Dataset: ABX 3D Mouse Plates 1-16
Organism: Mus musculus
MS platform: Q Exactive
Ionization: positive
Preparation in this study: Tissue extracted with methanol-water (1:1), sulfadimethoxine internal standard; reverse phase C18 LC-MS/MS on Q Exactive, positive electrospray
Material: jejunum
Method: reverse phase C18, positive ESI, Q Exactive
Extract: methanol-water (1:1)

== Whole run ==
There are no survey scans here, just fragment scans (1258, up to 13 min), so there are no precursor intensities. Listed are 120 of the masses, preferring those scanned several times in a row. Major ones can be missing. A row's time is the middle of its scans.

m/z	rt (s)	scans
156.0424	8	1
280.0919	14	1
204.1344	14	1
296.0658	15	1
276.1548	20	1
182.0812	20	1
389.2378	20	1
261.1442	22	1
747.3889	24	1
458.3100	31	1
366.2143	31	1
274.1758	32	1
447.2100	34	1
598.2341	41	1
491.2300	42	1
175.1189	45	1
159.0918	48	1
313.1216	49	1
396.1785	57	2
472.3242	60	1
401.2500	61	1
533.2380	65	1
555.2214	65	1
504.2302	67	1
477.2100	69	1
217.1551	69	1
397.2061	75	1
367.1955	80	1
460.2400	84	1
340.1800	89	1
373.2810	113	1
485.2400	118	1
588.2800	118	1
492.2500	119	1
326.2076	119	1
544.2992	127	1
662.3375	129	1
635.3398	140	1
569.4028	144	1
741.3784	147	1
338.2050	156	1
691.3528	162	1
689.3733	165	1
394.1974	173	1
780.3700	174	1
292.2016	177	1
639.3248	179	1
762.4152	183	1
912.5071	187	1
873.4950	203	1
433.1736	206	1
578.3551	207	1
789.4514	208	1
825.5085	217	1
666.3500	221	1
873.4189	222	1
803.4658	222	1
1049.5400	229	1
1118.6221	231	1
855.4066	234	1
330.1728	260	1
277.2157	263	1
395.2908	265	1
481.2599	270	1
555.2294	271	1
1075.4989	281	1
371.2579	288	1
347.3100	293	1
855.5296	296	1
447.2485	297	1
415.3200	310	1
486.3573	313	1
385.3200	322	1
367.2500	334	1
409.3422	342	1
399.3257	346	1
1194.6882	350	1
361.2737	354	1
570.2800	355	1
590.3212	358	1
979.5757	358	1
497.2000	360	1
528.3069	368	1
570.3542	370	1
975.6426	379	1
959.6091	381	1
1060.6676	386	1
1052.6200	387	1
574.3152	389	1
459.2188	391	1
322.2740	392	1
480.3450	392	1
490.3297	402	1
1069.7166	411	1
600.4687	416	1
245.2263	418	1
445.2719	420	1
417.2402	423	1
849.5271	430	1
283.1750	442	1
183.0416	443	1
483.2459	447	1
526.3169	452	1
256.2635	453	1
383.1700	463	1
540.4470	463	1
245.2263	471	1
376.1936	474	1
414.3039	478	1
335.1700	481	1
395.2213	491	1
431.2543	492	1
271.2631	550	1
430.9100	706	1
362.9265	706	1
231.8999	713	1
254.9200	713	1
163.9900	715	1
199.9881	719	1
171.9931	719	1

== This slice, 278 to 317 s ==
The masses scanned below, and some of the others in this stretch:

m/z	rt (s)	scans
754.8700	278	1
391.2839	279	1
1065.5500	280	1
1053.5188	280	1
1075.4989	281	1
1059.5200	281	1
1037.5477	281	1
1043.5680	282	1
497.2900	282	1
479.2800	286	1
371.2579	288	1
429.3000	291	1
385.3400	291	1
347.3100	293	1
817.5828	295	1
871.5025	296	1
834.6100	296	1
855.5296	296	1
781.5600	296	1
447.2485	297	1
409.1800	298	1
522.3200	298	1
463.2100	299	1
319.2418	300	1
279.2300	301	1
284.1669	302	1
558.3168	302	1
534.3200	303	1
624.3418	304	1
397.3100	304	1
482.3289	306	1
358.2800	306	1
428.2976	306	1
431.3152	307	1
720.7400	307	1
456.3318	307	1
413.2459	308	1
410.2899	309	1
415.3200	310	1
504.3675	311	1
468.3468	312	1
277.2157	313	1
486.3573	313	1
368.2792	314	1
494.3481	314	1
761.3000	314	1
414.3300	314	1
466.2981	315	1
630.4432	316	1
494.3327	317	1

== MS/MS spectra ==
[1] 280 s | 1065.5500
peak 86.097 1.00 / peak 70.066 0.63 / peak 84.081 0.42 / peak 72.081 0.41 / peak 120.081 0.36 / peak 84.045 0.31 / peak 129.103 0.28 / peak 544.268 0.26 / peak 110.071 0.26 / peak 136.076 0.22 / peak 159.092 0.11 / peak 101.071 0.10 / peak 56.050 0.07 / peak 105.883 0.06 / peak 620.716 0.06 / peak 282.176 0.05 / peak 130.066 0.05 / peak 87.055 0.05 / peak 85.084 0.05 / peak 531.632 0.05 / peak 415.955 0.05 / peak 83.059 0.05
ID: Low-mass fragments fit 159.092 C10H11N2+, 136.076 C8H10NO+, 120.081 C8H10N+, 110.071 C5H8N3+, 101.071 C4H9N2O+, 87.055 C3H7N2O+, 86.097 C5H12N+, 84.081 C5H10N+, 84.045 C4H6NO+, 72.081 C4H10N+, 70.066 C4H8N+, 56.050 C3H6N+.

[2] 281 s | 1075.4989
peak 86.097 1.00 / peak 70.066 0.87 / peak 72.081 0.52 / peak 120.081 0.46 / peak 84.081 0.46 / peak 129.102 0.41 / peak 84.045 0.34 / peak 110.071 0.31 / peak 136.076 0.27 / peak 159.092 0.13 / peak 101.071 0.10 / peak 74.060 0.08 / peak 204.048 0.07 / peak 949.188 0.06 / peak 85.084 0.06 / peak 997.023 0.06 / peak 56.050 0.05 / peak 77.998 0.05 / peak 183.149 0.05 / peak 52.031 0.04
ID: Low-mass fragments fit 159.092 C10H11N2+, 136.076 C8H10NO+, 120.081 C8H10N+, 110.071 C5H8N3+, 101.071 C4H9N2O+, 86.097 C5H12N+, 84.081 C5H10N+, 84.045 C4H6NO+, 74.060 C3H8NO+, 72.081 C4H10N+, 70.066 C4H8N+, 56.050 C3H6N+.

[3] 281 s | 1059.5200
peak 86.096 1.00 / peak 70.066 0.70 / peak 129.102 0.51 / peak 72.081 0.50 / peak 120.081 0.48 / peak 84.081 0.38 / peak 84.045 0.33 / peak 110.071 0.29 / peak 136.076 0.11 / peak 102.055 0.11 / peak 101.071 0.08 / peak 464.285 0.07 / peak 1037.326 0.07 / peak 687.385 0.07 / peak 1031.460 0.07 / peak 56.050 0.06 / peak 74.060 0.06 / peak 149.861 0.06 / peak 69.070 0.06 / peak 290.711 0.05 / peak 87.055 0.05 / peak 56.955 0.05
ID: Low-mass fragments fit 136.076 C8H10NO+, 120.081 C8H10N+, 110.071 C5H8N3+, 102.055 C4H8NO2+, 101.071 C4H9N2O+, 87.055 C3H7N2O+, 86.096 C5H12N+, 84.081 C5H10N+, 84.045 C4H6NO+, 74.060 C3H8NO+, 72.081 C4H10N+, 70.066 C4H8N+, 69.070 C5H9+, 56.050 C3H6N+.

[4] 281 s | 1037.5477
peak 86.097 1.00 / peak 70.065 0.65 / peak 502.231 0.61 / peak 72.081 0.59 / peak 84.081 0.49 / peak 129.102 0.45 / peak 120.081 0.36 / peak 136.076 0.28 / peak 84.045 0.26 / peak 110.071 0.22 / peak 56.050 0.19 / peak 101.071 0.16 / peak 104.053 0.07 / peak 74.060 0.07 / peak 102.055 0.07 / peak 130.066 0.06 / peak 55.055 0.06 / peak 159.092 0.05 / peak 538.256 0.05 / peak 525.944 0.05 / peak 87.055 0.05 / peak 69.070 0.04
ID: Low-mass fragments fit 159.092 C10H11N2+, 136.076 C8H10NO+, 130.066 C9H8N+, 120.081 C8H10N+, 110.071 C5H8N3+, 102.055 C4H8NO2+, 101.071 C4H9N2O+, 86.097 C5H12N+, 84.081 C5H10N+, 84.045 C4H6NO+, 74.060 C3H8NO+, 72.081 C4H10N+, 70.065 C4H8N+, 56.050 C3H6N+, 55.055 C4H7+.

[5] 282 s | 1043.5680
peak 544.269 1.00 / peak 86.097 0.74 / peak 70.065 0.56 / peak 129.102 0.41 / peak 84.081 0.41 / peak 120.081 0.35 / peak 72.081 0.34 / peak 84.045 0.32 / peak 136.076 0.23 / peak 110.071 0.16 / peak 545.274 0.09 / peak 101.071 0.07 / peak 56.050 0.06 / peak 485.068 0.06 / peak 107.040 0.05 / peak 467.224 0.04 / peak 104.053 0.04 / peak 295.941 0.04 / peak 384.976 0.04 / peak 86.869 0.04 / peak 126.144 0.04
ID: Low-mass fragments fit 136.076 C8H10NO+, 120.081 C8H10N+, 110.071 C5H8N3+, 101.071 C4H9N2O+, 86.097 C5H12N+, 84.081 C5H10N+, 84.045 C4H6NO+, 72.081 C4H10N+, 70.065 C4H8N+, 56.050 C3H6N+.

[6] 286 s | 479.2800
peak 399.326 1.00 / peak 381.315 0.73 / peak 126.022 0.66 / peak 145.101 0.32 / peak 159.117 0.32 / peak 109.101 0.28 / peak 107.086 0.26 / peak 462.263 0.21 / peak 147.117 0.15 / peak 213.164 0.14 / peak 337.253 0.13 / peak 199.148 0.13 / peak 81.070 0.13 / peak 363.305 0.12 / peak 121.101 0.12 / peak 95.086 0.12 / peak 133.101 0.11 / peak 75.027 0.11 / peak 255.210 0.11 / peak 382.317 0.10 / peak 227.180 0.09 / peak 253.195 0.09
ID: Likely formula C27H46O7S ([M+H-2H2O]+, ion C27H43O5S+). Estimated probability 0.77. Class: Steroids and steroid derivatives.
Annotated peaks: m/z 75.027 C3H7S+; m/z 81.070 C6H9+; m/z 95.086 C7H11+; m/z 107.086 C8H11+; m/z 109.101 C8H13+; m/z 121.101 C9H13+; m/z 133.101 C10H13+; m/z 145.101 C11H13+; m/z 147.117 C11H15+; m/z 159.117 C12H15+; m/z 199.148 C15H19+; m/z 213.164 C16H21+; m/z 227.180 C17H23+; m/z 253.195 C19H25+; m/z 255.210 C19H27+; m/z 337.253 C24H33O+; m/z 381.315 C27H41O+ loss of H2O4S; m/z 399.326 C27H43O2+ loss of SO3

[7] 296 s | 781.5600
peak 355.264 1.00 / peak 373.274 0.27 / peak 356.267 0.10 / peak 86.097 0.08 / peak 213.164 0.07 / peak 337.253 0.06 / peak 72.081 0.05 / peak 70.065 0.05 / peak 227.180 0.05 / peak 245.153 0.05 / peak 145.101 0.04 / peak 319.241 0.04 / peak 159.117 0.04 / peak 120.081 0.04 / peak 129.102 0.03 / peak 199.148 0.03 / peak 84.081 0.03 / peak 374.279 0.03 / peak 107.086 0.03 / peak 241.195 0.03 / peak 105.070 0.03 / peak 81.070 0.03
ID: Composition C48H77O8+; not identified further. Estimated probability 1.00.
Annotated peaks: m/z 145.101 C11H13+; m/z 159.117 C12H15+; m/z 213.164 C16H21+; m/z 227.180 C17H23+; m/z 245.153 C16H21O2+; m/z 319.241 C24H31+; m/z 337.253 C24H33O+; m/z 355.264 C24H35O2+; m/z 373.274 C24H37O3+

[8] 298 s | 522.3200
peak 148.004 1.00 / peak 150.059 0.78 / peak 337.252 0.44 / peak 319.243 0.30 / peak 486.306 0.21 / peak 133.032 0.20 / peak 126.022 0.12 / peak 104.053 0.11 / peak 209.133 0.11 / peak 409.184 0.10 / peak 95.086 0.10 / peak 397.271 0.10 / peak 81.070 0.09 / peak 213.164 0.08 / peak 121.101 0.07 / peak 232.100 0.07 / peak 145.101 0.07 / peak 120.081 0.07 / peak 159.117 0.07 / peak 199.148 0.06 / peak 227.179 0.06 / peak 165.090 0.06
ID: Low-mass fragments fit 159.117 C12H15+, 120.081 C8H10N+, 95.086 C7H11+, 81.070 C6H9+.

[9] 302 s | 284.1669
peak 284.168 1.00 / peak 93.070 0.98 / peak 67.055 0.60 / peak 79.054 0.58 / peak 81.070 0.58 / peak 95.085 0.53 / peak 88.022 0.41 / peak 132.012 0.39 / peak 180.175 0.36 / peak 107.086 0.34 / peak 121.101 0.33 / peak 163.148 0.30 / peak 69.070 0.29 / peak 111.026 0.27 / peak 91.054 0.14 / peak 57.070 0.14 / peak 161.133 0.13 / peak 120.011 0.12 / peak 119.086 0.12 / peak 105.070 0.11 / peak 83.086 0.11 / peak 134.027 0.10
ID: Composition C15H26NO2S+; not identified further. Estimated probability 0.98.
Annotated peaks: m/z 57.070 C4H9+; m/z 67.055 C5H7+; m/z 69.070 C5H9+; m/z 79.054 C6H7+; m/z 81.070 C6H9+; m/z 83.086 C6H11+; m/z 88.022 C3H6NS+; m/z 91.054 C7H7+; m/z 93.070 C7H9+; m/z 95.085 C7H11+; m/z 105.070 C8H9+; m/z 107.086 C8H11+; m/z 111.026 C6H7S+; m/z 119.086 C9H11+; m/z 120.011 C3H6NO2S+; m/z 121.101 C9H13+; m/z 132.012 C4H6NO2S+; m/z 134.027 C4H8NO2S+; m/z 161.133 C12H17+; m/z 163.148 C12H19+; m/z 180.175 C12H22N+; m/z 284.168 C15H26NO2S+ precursor

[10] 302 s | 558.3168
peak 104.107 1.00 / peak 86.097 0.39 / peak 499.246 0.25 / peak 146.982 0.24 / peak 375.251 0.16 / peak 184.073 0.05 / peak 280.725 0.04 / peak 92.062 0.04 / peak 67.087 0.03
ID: Likely formula C26H50NO8P ([M+Na]+, ion C26H50NNaO8P+). Estimated probability 0.98.
Annotated peaks: m/z 86.097 C5H12N+; m/z 104.107 C5H14NO+; m/z 146.982 C2H5NaO4P+; m/z 375.251 C21H36NaO4+

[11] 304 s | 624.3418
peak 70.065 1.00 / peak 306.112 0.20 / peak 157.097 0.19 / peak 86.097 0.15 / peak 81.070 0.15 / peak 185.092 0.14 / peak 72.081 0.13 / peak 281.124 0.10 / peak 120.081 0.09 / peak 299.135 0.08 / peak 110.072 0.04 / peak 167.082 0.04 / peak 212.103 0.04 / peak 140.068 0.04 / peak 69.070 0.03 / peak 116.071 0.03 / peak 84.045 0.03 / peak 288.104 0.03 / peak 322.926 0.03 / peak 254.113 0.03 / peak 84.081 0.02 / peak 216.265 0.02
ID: Low-mass fragments fit 157.097 C7H13N2O2+, 120.081 C8H10N+, 86.097 C5H12N+, 81.070 C6H9+, 72.081 C4H10N+, 70.065 C4H8N+.

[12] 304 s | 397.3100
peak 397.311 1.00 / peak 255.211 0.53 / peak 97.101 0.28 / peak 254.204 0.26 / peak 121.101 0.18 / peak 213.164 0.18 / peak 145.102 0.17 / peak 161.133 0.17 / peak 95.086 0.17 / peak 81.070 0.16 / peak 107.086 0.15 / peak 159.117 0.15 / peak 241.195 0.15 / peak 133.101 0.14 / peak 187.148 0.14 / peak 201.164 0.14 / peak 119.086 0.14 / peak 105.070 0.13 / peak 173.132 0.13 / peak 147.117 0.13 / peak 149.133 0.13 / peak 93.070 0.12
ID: Composition C27H41O2+; not identified further. Estimated probability 1.00.
Annotated peaks: m/z 81.070 C6H9+; m/z 93.070 C7H9+; m/z 95.086 C7H11+; m/z 97.101 C7H13+; m/z 105.070 C8H9+; m/z 107.086 C8H11+; m/z 119.086 C9H11+; m/z 121.101 C9H13+; m/z 133.101 C10H13+; m/z 145.102 C11H13+; m/z 147.117 C11H15+; m/z 149.133 C11H17+; m/z 159.117 C12H15+; m/z 161.133 C12H17+; m/z 173.132 C13H17+; m/z 187.148 C14H19+; m/z 201.164 C15H21+; m/z 213.164 C16H21+; m/z 241.195 C18H25+; m/z 254.204 C19H26+•; m/z 255.211 C19H27+; m/z 397.311 C27H41O2+ precursor

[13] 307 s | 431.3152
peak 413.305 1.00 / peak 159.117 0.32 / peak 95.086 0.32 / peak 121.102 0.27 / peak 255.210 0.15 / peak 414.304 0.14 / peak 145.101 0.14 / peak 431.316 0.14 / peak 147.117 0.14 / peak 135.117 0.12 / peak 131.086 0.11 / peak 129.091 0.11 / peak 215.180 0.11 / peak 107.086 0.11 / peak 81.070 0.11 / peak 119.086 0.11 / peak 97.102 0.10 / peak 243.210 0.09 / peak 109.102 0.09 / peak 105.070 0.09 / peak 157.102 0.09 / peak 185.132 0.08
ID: Composition C27H43O4+; not identified further. Estimated probability 1.00. Class: Steroids and steroid derivatives.
Annotated peaks: m/z 81.070 C6H9+; m/z 95.086 C7H11+; m/z 97.102 C7H13+; m/z 105.070 C8H9+; m/z 107.086 C8H11+; m/z 109.102 C8H13+; m/z 119.086 C9H11+; m/z 121.102 C9H13+; m/z 131.086 C10H11+; m/z 135.117 C10H15+; m/z 145.101 C11H13+; m/z 147.117 C11H15+; m/z 157.102 C12H13+; m/z 159.117 C12H15+; m/z 185.132 C14H17+; m/z 215.180 C16H23+; m/z 243.210 C18H27+; m/z 255.210 C19H27+; m/z 413.305 C27H41O3+ loss of H2O; m/z 431.316 C27H43O4+ precursor

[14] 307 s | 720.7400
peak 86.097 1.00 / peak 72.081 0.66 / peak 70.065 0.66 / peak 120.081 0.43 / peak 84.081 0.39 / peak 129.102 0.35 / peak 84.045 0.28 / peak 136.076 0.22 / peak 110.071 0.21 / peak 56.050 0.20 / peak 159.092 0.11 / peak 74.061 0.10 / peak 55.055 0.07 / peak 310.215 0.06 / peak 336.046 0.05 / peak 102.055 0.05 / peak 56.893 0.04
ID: Low-mass fragments fit 120.081 C8H10N+, 86.097 C5H12N+, 84.081 C5H10N+, 72.081 C4H10N+, 70.065 C4H8N+, 56.050 C3H6N+, 55.055 C4H7+. Ranked ion formulas (unconfirmed): C51H94N+ 0.52.

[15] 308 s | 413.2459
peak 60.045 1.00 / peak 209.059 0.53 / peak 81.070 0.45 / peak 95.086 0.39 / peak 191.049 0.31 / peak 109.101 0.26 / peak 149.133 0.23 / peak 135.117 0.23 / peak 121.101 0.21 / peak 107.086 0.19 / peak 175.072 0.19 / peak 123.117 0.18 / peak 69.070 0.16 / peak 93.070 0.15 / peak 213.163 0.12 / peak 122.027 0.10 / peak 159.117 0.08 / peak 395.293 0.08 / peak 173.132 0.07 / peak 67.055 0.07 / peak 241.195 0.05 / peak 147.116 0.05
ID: Likely formula C21H36N2O4S ([M+H]+, ion C21H37N2O4S+). Estimated probability 0.92.
Chance of each structure for C21H36N2O4S [M+H]+: CC(C)=CCCC(C)=CCCC(C)=CCSCC(NC(=O)C(N)CO)C(=O)O (in silico) 21%; none of these 79%
Annotated peaks: m/z 60.045 C2H6NO+; m/z 67.055 C5H7+; m/z 69.070 C5H9+; m/z 81.070 C6H9+; m/z 93.070 C7H9+; m/z 95.086 C7H11+; m/z 107.086 C8H11+; m/z 109.101 C8H13+; m/z 121.101 C9H13+; m/z 122.027 C3H8NO2S+; m/z 123.117 C9H15+; m/z 135.117 C10H15+; m/z 149.133 C11H17+; m/z 159.117 C12H15+; m/z 173.132 C13H17+; m/z 175.072 C6H11N2O4+; m/z 213.163 C16H21+; m/z 241.195 C18H25+

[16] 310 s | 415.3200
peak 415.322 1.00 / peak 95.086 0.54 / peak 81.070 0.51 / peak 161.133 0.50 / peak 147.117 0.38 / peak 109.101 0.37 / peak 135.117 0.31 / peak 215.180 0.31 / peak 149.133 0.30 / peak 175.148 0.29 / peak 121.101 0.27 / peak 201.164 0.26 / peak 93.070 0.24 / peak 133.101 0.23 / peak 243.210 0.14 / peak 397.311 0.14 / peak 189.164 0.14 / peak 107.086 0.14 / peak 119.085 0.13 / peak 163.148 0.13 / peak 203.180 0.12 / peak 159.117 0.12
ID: Composition C27H43O3+; not identified further. Estimated probability 1.00.
Annotated peaks: m/z 81.070 C6H9+; m/z 93.070 C7H9+; m/z 95.086 C7H11+; m/z 107.086 C8H11+; m/z 109.101 C8H13+; m/z 119.085 C9H11+; m/z 121.101 C9H13+; m/z 133.101 C10H13+; m/z 135.117 C10H15+; m/z 147.117 C11H15+; m/z 149.133 C11H17+; m/z 159.117 C12H15+; m/z 161.133 C12H17+; m/z 163.148 C12H19+; m/z 175.148 C13H19+; m/z 189.164 C14H21+; m/z 201.164 C15H21+; m/z 203.180 C15H23+; m/z 215.180 C16H23+; m/z 397.311 C27H41O2+ loss of H2O; m/z 415.322 C27H43O3+ precursor

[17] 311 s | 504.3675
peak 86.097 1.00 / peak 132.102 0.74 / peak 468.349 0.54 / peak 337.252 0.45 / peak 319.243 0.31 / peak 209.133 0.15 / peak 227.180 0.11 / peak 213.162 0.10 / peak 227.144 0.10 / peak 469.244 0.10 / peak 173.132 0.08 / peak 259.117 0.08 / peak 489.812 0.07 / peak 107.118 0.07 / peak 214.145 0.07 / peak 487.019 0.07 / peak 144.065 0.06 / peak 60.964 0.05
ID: Composition C30H50NO5+; not identified further. Estimated probability 1.00. Class: Steroids and steroid derivatives.
Annotated peaks: m/z 86.097 C5H12N+; m/z 132.102 C6H14NO2+; m/z 144.065 C6H10NO3+; m/z 173.132 C13H17+; m/z 209.133 C16H17+; m/z 214.145 C11H20NO3+; m/z 227.144 C16H19O+; m/z 227.180 C17H23+; m/z 468.349 C30H46NO3+ loss of 2 H2O

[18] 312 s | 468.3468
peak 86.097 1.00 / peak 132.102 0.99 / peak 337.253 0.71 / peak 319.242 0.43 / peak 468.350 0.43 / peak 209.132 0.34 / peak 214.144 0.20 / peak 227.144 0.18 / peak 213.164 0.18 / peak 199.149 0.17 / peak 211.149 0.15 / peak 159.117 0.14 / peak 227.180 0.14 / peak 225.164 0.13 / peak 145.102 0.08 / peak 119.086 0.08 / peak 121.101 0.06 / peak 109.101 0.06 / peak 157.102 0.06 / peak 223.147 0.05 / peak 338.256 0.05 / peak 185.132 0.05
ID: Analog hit: Ile-DCA | CCC(C)C(NC(=O)CCC(C)C1CCC2C3CCC4CC(O)CCC4(C)C3CC(O)C12C)C(=O)O | [M+H-2H2O]+ | delta -2.0157 | -H2. Ion formula C30H46NO3+. The formula is firmer than the structure.
Annotated peaks: m/z 86.097 C5H12N+; m/z 109.101 C8H13+; m/z 119.086 C9H11+; m/z 121.101 C9H13+; m/z 132.102 C6H14NO2+; m/z 145.102 C11H13+; m/z 157.102 C12H13+; m/z 159.117 C12H15+; m/z 185.132 C14H17+; m/z 199.149 C15H19+; m/z 209.132 C16H17+; m/z 211.149 C16H19+; m/z 213.164 C16H21+; m/z 214.144 C11H20NO3+; m/z 225.164 C17H21+; m/z 227.144 C16H19O+; m/z 227.180 C17H23+; m/z 319.242 C24H31+; m/z 337.253 C24H33O+; m/z 468.350 C30H46NO3+ precursor

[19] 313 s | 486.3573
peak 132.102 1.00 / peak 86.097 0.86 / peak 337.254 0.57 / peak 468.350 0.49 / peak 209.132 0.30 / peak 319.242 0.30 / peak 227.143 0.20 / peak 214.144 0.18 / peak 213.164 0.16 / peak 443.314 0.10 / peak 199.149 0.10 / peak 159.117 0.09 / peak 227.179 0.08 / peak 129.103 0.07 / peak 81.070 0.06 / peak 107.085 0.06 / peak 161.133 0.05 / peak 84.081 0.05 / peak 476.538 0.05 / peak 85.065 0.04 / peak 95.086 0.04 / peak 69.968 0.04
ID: Composition C30H48NO4+; not identified further. Estimated probability 1.00.
Annotated peaks: m/z 81.070 C6H9+; m/z 84.081 C5H10N+; m/z 85.065 C5H9O+; m/z 86.097 C5H12N+; m/z 95.086 C7H11+; m/z 107.085 C8H11+; m/z 132.102 C6H14NO2+; m/z 159.117 C12H15+; m/z 161.133 C12H17+; m/z 199.149 C15H19+; m/z 209.132 C16H17+; m/z 213.164 C16H21+; m/z 214.144 C11H20NO3+; m/z 227.143 C16H19O+; m/z 227.179 C17H23+; m/z 337.254 C24H33O+; m/z 468.350 C30H46NO3+ loss of H2O

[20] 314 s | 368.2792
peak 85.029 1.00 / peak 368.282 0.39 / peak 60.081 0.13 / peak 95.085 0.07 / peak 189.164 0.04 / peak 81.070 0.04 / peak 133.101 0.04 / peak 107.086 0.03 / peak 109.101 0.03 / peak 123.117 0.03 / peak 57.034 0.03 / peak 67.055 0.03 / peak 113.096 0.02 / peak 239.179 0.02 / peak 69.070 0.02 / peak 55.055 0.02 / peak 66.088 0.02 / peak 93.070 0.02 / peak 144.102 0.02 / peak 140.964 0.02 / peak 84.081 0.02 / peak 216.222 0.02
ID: Composition C21H38NO4+; not identified further. Estimated probability 1.00. Class: Fatty Acyls.
Annotated peaks: m/z 60.081 C3H10N+; m/z 85.029 C4H5O2+; m/z 95.085 C7H11+; m/z 368.282 C21H38NO4+ precursor

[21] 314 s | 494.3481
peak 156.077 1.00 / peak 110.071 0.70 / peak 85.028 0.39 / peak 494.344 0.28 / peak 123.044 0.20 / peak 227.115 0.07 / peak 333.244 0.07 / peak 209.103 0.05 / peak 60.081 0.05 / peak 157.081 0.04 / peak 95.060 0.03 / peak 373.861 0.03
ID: Composition C28H48NO6+; not identified further. This scan alone may not settle the call.

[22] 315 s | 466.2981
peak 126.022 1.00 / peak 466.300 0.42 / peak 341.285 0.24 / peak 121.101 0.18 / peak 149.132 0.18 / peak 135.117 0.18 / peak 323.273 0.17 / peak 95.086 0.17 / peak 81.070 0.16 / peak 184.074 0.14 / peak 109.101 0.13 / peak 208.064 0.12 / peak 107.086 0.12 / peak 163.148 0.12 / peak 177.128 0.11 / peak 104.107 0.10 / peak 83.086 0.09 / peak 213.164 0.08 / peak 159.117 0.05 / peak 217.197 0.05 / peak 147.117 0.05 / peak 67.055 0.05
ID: C26H45NO5S, seen as [M+H-H2O]+. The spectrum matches Taurolithocholic acid, CC(CCC(=O)NCCS(=O)(=O)O)C1CCC2C3CCC4CC(O)CCC4(C)C3CCC12C (MSI level 2).
Annotated peaks: m/z 67.055 C5H7+; m/z 81.070 C6H9+; m/z 83.086 C6H11+; m/z 95.086 C7H11+; m/z 107.086 C8H11+; m/z 109.101 C8H13+; m/z 121.101 C9H13+; m/z 126.022 C2H8NO3S+; m/z 135.117 C10H15+; m/z 147.117 C11H15+; m/z 149.132 C11H17+; m/z 159.117 C12H15+; m/z 163.148 C12H19+; m/z 177.128 C12H17O+; m/z 208.064 C7H14NO4S+ (piece *C(C)CCC(=O)NCCS(=O)(=O)O); m/z 213.164 C16H21+; m/z 323.273 C24H35+; m/z 341.285 C24H37O+; m/z 466.300 C26H44NO4S+ precursor

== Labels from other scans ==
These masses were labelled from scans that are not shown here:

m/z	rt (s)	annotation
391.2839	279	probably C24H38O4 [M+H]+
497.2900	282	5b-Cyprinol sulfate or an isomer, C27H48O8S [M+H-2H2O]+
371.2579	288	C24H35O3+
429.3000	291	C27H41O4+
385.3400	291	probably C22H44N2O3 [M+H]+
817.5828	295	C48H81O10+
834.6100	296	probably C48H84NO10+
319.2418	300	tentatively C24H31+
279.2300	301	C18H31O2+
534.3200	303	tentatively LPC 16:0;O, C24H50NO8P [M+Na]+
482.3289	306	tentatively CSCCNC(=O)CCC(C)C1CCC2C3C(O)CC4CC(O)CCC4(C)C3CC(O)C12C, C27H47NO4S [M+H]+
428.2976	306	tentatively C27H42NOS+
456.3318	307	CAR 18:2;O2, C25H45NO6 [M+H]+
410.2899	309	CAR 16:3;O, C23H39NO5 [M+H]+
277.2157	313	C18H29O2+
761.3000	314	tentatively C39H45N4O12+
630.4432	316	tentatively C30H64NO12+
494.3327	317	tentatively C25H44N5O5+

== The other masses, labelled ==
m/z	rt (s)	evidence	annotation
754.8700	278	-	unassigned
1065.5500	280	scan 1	unassigned
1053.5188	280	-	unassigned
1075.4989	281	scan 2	unassigned
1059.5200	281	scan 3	unassigned
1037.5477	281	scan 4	unassigned
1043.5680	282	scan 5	unassigned
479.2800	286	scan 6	probably C27H46O7S [M+H-2H2O]+
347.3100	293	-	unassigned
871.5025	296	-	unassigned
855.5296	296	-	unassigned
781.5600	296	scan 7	C48H77O8+
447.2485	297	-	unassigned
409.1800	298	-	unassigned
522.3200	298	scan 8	unassigned
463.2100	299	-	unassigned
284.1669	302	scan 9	C15H26NO2S+
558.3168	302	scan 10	probably C26H50NO8P [M+Na]+
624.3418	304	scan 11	unassigned
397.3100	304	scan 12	C27H41O2+
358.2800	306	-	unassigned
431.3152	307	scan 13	C27H43O4+
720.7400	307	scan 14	unassigned
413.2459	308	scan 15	probably C21H36N2O4S [M+H]+
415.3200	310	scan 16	C27H43O3+
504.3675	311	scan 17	C30H50NO5+
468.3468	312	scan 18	C30H46NO3+
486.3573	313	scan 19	C30H48NO4+
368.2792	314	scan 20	C21H38NO4+
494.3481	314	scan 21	probably C28H48NO6+
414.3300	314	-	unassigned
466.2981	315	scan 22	putatively Taurolithocholic acid, C26H45NO5S [M+H-H2O]+